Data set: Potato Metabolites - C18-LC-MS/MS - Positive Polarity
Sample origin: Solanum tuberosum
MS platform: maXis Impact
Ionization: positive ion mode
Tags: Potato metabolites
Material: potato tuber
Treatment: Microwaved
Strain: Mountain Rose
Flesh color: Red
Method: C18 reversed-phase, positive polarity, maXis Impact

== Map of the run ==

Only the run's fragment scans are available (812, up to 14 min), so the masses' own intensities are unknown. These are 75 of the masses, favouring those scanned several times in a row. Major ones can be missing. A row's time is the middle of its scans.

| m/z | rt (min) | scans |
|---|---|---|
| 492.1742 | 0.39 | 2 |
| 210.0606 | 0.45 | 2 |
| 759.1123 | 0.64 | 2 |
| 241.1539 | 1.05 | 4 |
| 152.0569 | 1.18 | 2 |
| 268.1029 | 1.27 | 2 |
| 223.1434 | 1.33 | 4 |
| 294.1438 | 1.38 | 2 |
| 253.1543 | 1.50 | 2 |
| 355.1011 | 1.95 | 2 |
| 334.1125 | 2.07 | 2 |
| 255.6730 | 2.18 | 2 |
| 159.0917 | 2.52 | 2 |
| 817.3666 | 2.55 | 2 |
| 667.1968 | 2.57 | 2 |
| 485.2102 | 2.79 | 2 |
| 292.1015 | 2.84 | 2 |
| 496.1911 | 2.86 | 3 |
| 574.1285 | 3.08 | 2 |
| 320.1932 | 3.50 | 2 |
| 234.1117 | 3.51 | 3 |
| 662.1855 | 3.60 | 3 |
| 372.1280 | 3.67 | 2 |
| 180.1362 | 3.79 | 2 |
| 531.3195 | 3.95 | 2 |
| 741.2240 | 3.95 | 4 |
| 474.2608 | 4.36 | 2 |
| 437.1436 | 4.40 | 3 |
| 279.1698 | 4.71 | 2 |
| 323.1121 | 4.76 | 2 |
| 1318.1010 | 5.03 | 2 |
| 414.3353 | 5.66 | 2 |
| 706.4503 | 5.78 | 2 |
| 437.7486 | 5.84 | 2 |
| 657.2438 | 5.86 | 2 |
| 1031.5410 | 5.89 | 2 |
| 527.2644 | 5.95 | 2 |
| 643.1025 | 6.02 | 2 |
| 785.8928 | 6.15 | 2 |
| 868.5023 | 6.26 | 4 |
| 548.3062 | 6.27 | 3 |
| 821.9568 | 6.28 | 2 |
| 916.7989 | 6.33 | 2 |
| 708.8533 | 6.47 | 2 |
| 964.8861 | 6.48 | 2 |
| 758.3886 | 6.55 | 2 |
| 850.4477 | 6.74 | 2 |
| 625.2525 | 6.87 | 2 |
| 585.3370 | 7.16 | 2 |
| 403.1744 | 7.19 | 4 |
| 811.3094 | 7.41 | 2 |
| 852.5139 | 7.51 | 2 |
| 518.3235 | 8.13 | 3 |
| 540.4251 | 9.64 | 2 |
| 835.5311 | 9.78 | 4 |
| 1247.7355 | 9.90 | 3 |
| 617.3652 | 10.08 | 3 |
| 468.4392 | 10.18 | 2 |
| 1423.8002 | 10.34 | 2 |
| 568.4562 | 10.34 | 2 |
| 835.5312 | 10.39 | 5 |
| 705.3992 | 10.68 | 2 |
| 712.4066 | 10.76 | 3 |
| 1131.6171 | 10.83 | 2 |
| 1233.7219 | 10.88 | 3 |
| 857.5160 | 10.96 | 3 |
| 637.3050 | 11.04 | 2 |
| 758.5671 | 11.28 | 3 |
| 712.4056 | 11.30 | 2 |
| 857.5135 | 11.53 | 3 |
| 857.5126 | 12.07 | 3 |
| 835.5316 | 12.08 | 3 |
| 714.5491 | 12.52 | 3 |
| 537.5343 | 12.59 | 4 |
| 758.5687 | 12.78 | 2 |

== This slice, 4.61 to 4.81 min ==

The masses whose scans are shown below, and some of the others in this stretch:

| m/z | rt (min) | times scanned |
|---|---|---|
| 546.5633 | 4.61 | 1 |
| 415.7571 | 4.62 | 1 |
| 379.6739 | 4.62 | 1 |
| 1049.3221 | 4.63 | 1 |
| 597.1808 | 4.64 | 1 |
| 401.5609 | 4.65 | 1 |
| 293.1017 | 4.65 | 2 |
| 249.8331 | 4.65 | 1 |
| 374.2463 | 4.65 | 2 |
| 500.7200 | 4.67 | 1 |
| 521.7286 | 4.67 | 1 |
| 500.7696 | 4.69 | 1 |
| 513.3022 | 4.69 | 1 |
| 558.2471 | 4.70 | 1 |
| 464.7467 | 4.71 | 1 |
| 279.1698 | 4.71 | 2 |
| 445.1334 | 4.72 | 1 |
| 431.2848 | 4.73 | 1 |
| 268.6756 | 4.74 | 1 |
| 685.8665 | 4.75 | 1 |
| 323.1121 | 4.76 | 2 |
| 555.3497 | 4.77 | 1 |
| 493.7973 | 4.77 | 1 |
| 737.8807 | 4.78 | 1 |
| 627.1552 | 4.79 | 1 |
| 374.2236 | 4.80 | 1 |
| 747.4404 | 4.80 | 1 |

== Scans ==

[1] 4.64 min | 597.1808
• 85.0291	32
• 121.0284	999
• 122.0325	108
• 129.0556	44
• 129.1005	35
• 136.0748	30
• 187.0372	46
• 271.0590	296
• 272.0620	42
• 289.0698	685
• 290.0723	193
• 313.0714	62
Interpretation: The ion is C27H33O15+.
Peak formulas, by exact mass: 313.0714 = C17H13O6+; 289.0698 = C15H13O6+; 271.0590 = C15H11O5+; 129.0556 = C6H9O3+; 121.0284 = C7H5O2+

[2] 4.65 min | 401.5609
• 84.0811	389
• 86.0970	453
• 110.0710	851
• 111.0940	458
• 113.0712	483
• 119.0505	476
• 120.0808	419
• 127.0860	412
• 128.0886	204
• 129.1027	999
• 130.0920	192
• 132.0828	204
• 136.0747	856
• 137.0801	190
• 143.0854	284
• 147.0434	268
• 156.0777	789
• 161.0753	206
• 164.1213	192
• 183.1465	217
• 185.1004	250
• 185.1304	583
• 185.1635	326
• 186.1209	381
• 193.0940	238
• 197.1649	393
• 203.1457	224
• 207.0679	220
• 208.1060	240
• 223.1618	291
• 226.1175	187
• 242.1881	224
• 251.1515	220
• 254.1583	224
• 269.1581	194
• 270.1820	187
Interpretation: Fragments with one fitting formula: 143.0854 C11H11+, 129.1027 C6H13N2O+, 120.0808 C8H10N+, 113.0712 C5H9N2O+, 86.0970 C5H12N+, 84.0811 C5H10N+. Possible markers: 120.0808 (phenylalanine immonium), 86.0970 (leucine or isoleucine immonium), 84.0811 (lysine or pipecolate immonium).

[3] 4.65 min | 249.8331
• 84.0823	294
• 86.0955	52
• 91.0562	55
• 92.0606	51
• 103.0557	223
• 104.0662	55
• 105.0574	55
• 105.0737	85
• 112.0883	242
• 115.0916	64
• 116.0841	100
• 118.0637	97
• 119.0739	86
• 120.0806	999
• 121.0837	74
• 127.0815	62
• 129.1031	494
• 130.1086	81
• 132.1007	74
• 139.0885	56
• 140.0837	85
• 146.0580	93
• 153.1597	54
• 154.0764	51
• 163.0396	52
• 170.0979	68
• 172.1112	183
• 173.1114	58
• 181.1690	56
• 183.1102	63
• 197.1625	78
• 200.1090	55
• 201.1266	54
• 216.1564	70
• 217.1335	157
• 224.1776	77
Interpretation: Unassigned.

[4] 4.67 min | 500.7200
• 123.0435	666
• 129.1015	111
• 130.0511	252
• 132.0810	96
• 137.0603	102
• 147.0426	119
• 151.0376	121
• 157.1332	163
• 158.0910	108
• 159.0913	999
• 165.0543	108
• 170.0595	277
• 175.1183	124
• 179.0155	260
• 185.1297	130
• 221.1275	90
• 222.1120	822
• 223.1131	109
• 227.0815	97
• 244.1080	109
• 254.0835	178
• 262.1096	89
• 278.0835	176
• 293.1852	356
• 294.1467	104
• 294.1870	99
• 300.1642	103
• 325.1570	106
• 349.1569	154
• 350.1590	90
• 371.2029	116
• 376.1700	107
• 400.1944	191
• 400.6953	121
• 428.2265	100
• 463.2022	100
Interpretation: Fragments with one fitting formula: 159.0913 C10H11N2+, 132.0810 C9H10N+. Possible markers: 159.0913 (tryptophan immonium).

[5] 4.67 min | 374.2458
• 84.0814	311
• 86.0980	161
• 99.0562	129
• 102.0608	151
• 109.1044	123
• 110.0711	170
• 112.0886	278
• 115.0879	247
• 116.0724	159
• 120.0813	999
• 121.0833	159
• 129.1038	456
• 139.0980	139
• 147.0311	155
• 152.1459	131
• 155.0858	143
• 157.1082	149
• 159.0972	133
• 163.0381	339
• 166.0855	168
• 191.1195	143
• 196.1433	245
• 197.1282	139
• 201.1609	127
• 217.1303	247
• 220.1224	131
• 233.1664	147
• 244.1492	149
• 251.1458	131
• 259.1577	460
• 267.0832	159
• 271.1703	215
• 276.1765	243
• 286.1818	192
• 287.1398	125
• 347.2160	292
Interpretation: Fragments with one fitting formula: 155.0858 C12H11+, 120.0813 C8H10N+, 99.0562 C4H7N2O+, 84.0814 C5H10N+. Possible markers: 120.0813 (phenylalanine immonium), 84.0814 (lysine or pipecolate immonium).

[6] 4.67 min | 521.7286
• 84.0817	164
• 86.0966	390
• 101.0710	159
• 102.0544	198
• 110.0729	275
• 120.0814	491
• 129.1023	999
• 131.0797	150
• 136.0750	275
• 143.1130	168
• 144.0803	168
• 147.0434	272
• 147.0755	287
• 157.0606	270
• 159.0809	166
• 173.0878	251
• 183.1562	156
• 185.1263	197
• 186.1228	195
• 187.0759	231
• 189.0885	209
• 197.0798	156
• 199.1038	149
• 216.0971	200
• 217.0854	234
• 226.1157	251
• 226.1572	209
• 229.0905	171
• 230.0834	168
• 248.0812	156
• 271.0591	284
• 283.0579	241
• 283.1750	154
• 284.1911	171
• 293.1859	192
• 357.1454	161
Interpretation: Fragments with one fitting formula: 157.0606 C6H9N2O3+, 147.0755 C5H11N2O3+, 144.0803 C10H10N+, 120.0814 C8H10N+, 102.0544 C4H8NO2+, 101.0710 C4H9N2O+, 86.0966 C5H12N+, 84.0817 C5H10N+. Possible markers: 120.0814 (phenylalanine immonium), 86.0966 (leucine or isoleucine immonium), 84.0817 (lysine or pipecolate immonium).

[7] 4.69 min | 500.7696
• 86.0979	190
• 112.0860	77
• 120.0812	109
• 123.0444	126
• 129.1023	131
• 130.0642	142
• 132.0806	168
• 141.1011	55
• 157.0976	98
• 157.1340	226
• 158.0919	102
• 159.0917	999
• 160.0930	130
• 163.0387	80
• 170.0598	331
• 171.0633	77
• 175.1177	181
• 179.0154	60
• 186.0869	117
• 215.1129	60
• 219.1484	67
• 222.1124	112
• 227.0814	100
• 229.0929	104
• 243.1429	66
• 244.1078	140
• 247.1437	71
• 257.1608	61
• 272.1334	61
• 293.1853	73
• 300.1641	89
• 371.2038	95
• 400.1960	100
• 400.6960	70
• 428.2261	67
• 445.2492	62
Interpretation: Fragments with one fitting formula: 159.0917 C10H11N2+, 158.0919 C6H12N3O2+, 157.1340 C8H17N2O+, 132.0806 C9H10N+, 123.0444 C7H7O2+, 120.0812 C8H10N+. Possible markers: 159.0917 (tryptophan immonium).

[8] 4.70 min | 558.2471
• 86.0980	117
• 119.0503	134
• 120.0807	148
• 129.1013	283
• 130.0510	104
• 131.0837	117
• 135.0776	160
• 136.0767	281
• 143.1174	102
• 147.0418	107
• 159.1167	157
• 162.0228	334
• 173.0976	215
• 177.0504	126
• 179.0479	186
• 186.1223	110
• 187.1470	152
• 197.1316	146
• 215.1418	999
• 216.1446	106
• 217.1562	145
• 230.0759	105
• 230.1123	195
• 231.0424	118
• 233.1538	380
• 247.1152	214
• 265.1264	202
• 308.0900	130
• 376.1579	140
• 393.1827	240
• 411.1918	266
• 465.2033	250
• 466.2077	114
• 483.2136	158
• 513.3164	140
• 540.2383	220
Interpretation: Best ion formula, uncertain: C25H40N3O9S+. Class: Carboxylic acids and derivatives.
Peak formulas, by exact mass: 540.2383 = C25H38N3O8S+ loss of H2O; 483.2136 = C23H35N2O7S+ loss of C2H5NO2; 465.2033 = C23H33N2O6S+ loss of C2H7NO3; 411.1918 = C23H27N2O5+; 308.0900 = C10H18N3O6S+; 247.1152 = C15H19OS+; 233.1538 = C15H21O2+; 231.0424 = C8H11N2O4S+; 217.1562 = C13H19N3+•; 197.1316 = C15H17+; 187.1470 = C14H19+; 177.0504 = C5H9N2O5+; 162.0228 = C5H8NO3S+; 159.1167 = C12H15+; 147.0418 = C7H5N3O+•; 143.1174 = C7H15N2O+; 136.0767 = C8H10NO+; 129.1013 = C6H13N2O+; 120.0807 = C8H10N+

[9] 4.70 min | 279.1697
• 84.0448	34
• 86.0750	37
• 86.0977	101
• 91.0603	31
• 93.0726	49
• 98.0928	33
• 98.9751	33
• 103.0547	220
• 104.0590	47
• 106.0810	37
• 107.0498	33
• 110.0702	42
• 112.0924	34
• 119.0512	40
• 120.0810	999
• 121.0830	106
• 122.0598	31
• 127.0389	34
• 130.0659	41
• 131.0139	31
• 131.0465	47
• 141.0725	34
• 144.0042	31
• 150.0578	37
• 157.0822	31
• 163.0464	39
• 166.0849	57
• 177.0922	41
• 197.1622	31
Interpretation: Tentatively Phenylalanylisoleucine, CCC(C)C(NC(=O)C(N)Cc1ccccc1)C(=O)O or a related isomer (C15H22N2O3, [M+H]+). Class: Carboxylic acids and derivatives.
Chance of each structure for C15H22N2O3 [M+H]+: Phenylalanylisoleucine, CCC(C)C(NC(=O)C(N)Cc1ccccc1)C(=O)O (0.14); H-Phe-Leu-OH, CC(C)CC(NC(=O)C(N)Cc1ccccc1)C(=O)O (0.14); something else (0.72)
Peak formulas, by exact mass: 130.0659 = C9H8N+; 120.0810 = C8H10N+; 103.0547 = C8H7+

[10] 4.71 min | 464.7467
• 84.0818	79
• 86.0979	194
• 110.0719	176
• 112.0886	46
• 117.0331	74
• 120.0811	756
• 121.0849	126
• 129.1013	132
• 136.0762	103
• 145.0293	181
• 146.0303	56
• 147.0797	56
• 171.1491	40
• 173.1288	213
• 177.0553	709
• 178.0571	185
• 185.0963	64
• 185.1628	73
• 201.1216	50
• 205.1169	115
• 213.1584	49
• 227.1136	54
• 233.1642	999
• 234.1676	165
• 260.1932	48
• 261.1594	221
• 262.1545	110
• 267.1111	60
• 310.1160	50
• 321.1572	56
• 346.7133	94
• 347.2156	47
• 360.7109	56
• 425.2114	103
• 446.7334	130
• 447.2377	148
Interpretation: Fragments with one fitting formula: 136.0762 C8H10NO+, 120.0811 C8H10N+, 84.0818 C5H10N+. Possible markers: 120.0811 (phenylalanine immonium).

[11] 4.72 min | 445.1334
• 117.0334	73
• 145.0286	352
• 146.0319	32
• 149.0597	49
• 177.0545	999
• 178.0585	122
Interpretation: Ion C19H25O12+, likely [M+H]+ of C19H24O12; structure open. Class: Organooxygen compounds.
Peak formulas, by exact mass: 177.0545 = C10H9O3+; 149.0597 = C9H9O2+; 145.0286 = C9H5O2+; 117.0334 = C8H5O+

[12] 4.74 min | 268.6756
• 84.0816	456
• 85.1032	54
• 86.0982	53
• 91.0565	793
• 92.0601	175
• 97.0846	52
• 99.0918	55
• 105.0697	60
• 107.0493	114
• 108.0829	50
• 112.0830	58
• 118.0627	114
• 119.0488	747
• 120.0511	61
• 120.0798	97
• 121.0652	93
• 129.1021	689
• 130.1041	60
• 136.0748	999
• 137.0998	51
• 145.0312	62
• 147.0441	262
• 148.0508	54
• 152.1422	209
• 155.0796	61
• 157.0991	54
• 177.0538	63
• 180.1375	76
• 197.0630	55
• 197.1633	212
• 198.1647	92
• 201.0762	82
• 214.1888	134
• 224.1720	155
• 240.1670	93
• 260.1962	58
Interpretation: No confident match or formula.

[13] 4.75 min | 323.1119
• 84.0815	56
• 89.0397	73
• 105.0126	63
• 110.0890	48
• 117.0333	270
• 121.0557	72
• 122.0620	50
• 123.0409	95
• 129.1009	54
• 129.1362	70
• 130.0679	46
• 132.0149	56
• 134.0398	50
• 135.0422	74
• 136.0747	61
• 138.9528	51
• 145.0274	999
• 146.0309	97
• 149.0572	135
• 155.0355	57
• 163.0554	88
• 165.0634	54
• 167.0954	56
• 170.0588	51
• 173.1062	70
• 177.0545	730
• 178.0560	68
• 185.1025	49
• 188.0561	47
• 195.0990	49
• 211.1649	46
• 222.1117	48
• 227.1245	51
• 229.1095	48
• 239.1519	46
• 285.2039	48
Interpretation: Ion C16H19O7+, likely [M+H]+ of C16H18O7; structure open. Class: Cinnamic acids and derivatives.
Peak formulas, by exact mass: 177.0545 = C10H9O3+; 145.0274 = C9H5O2+; 117.0333 = C8H5O+

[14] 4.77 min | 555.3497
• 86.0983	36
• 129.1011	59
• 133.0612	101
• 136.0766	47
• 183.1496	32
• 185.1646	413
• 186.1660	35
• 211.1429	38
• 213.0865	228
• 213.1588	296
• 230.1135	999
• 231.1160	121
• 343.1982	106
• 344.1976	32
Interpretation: Ion C26H47N6O7+, likely [M+H]+ of C26H46N6O7; structure open. Class: Polypeptides.
Peak formulas, by exact mass: 343.1982 = C15H27N4O5+; 230.1135 = C9H16N3O4+; 213.1588 = C11H21N2O2+; 213.0865 = C9H13N2O4+; 185.1646 = C10H21N2O+; 136.0766 = C8H10NO+; 133.0612 = C4H9N2O3+

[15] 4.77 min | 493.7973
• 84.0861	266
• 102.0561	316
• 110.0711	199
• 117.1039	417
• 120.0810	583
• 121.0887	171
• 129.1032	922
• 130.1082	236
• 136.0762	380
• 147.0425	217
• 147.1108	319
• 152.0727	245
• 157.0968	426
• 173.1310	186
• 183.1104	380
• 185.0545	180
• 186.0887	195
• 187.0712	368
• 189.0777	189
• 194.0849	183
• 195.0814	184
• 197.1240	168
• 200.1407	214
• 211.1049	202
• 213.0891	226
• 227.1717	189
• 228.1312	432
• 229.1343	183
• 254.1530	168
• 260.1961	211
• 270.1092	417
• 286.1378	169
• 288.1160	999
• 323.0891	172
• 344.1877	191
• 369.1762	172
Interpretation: Fragments with one fitting formula: 136.0762 C8H10NO+, 129.1032 C6H13N2O+, 120.0810 C8H10N+. Possible markers: 136.0762 (tyrosine immonium), 120.0810 (phenylalanine immonium).

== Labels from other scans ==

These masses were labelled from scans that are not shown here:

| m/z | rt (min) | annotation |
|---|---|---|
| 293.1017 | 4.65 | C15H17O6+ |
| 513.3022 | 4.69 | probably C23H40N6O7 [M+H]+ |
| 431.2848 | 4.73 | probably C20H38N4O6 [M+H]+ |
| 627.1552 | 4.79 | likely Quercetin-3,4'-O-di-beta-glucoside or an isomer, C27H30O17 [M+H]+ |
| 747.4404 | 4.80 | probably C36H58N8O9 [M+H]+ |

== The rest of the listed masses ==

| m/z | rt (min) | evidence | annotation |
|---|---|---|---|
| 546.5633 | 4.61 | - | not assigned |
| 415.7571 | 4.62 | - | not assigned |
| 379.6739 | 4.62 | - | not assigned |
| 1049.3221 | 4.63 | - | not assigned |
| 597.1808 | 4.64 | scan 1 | C27H33O15+ |
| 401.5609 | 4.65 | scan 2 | not assigned |
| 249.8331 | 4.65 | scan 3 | not assigned |
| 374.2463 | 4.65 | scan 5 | not assigned |
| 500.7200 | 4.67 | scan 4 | not assigned |
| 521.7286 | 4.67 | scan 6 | not assigned |
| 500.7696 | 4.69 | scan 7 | not assigned |
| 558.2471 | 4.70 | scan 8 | tentatively C25H40N3O9S+ |
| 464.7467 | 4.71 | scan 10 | not assigned |
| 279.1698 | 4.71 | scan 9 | tentatively Phenylalanylisoleucine or an isomer, C15H22N2O3 [M+H]+ |
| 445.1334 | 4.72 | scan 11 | probably C19H24O12 [M+H]+ |
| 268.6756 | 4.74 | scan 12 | not assigned |
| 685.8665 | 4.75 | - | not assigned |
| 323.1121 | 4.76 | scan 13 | probably C16H18O7 [M+H]+ |
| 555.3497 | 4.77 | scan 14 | probably C26H46N6O7 [M+H]+ |
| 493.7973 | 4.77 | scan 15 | not assigned |
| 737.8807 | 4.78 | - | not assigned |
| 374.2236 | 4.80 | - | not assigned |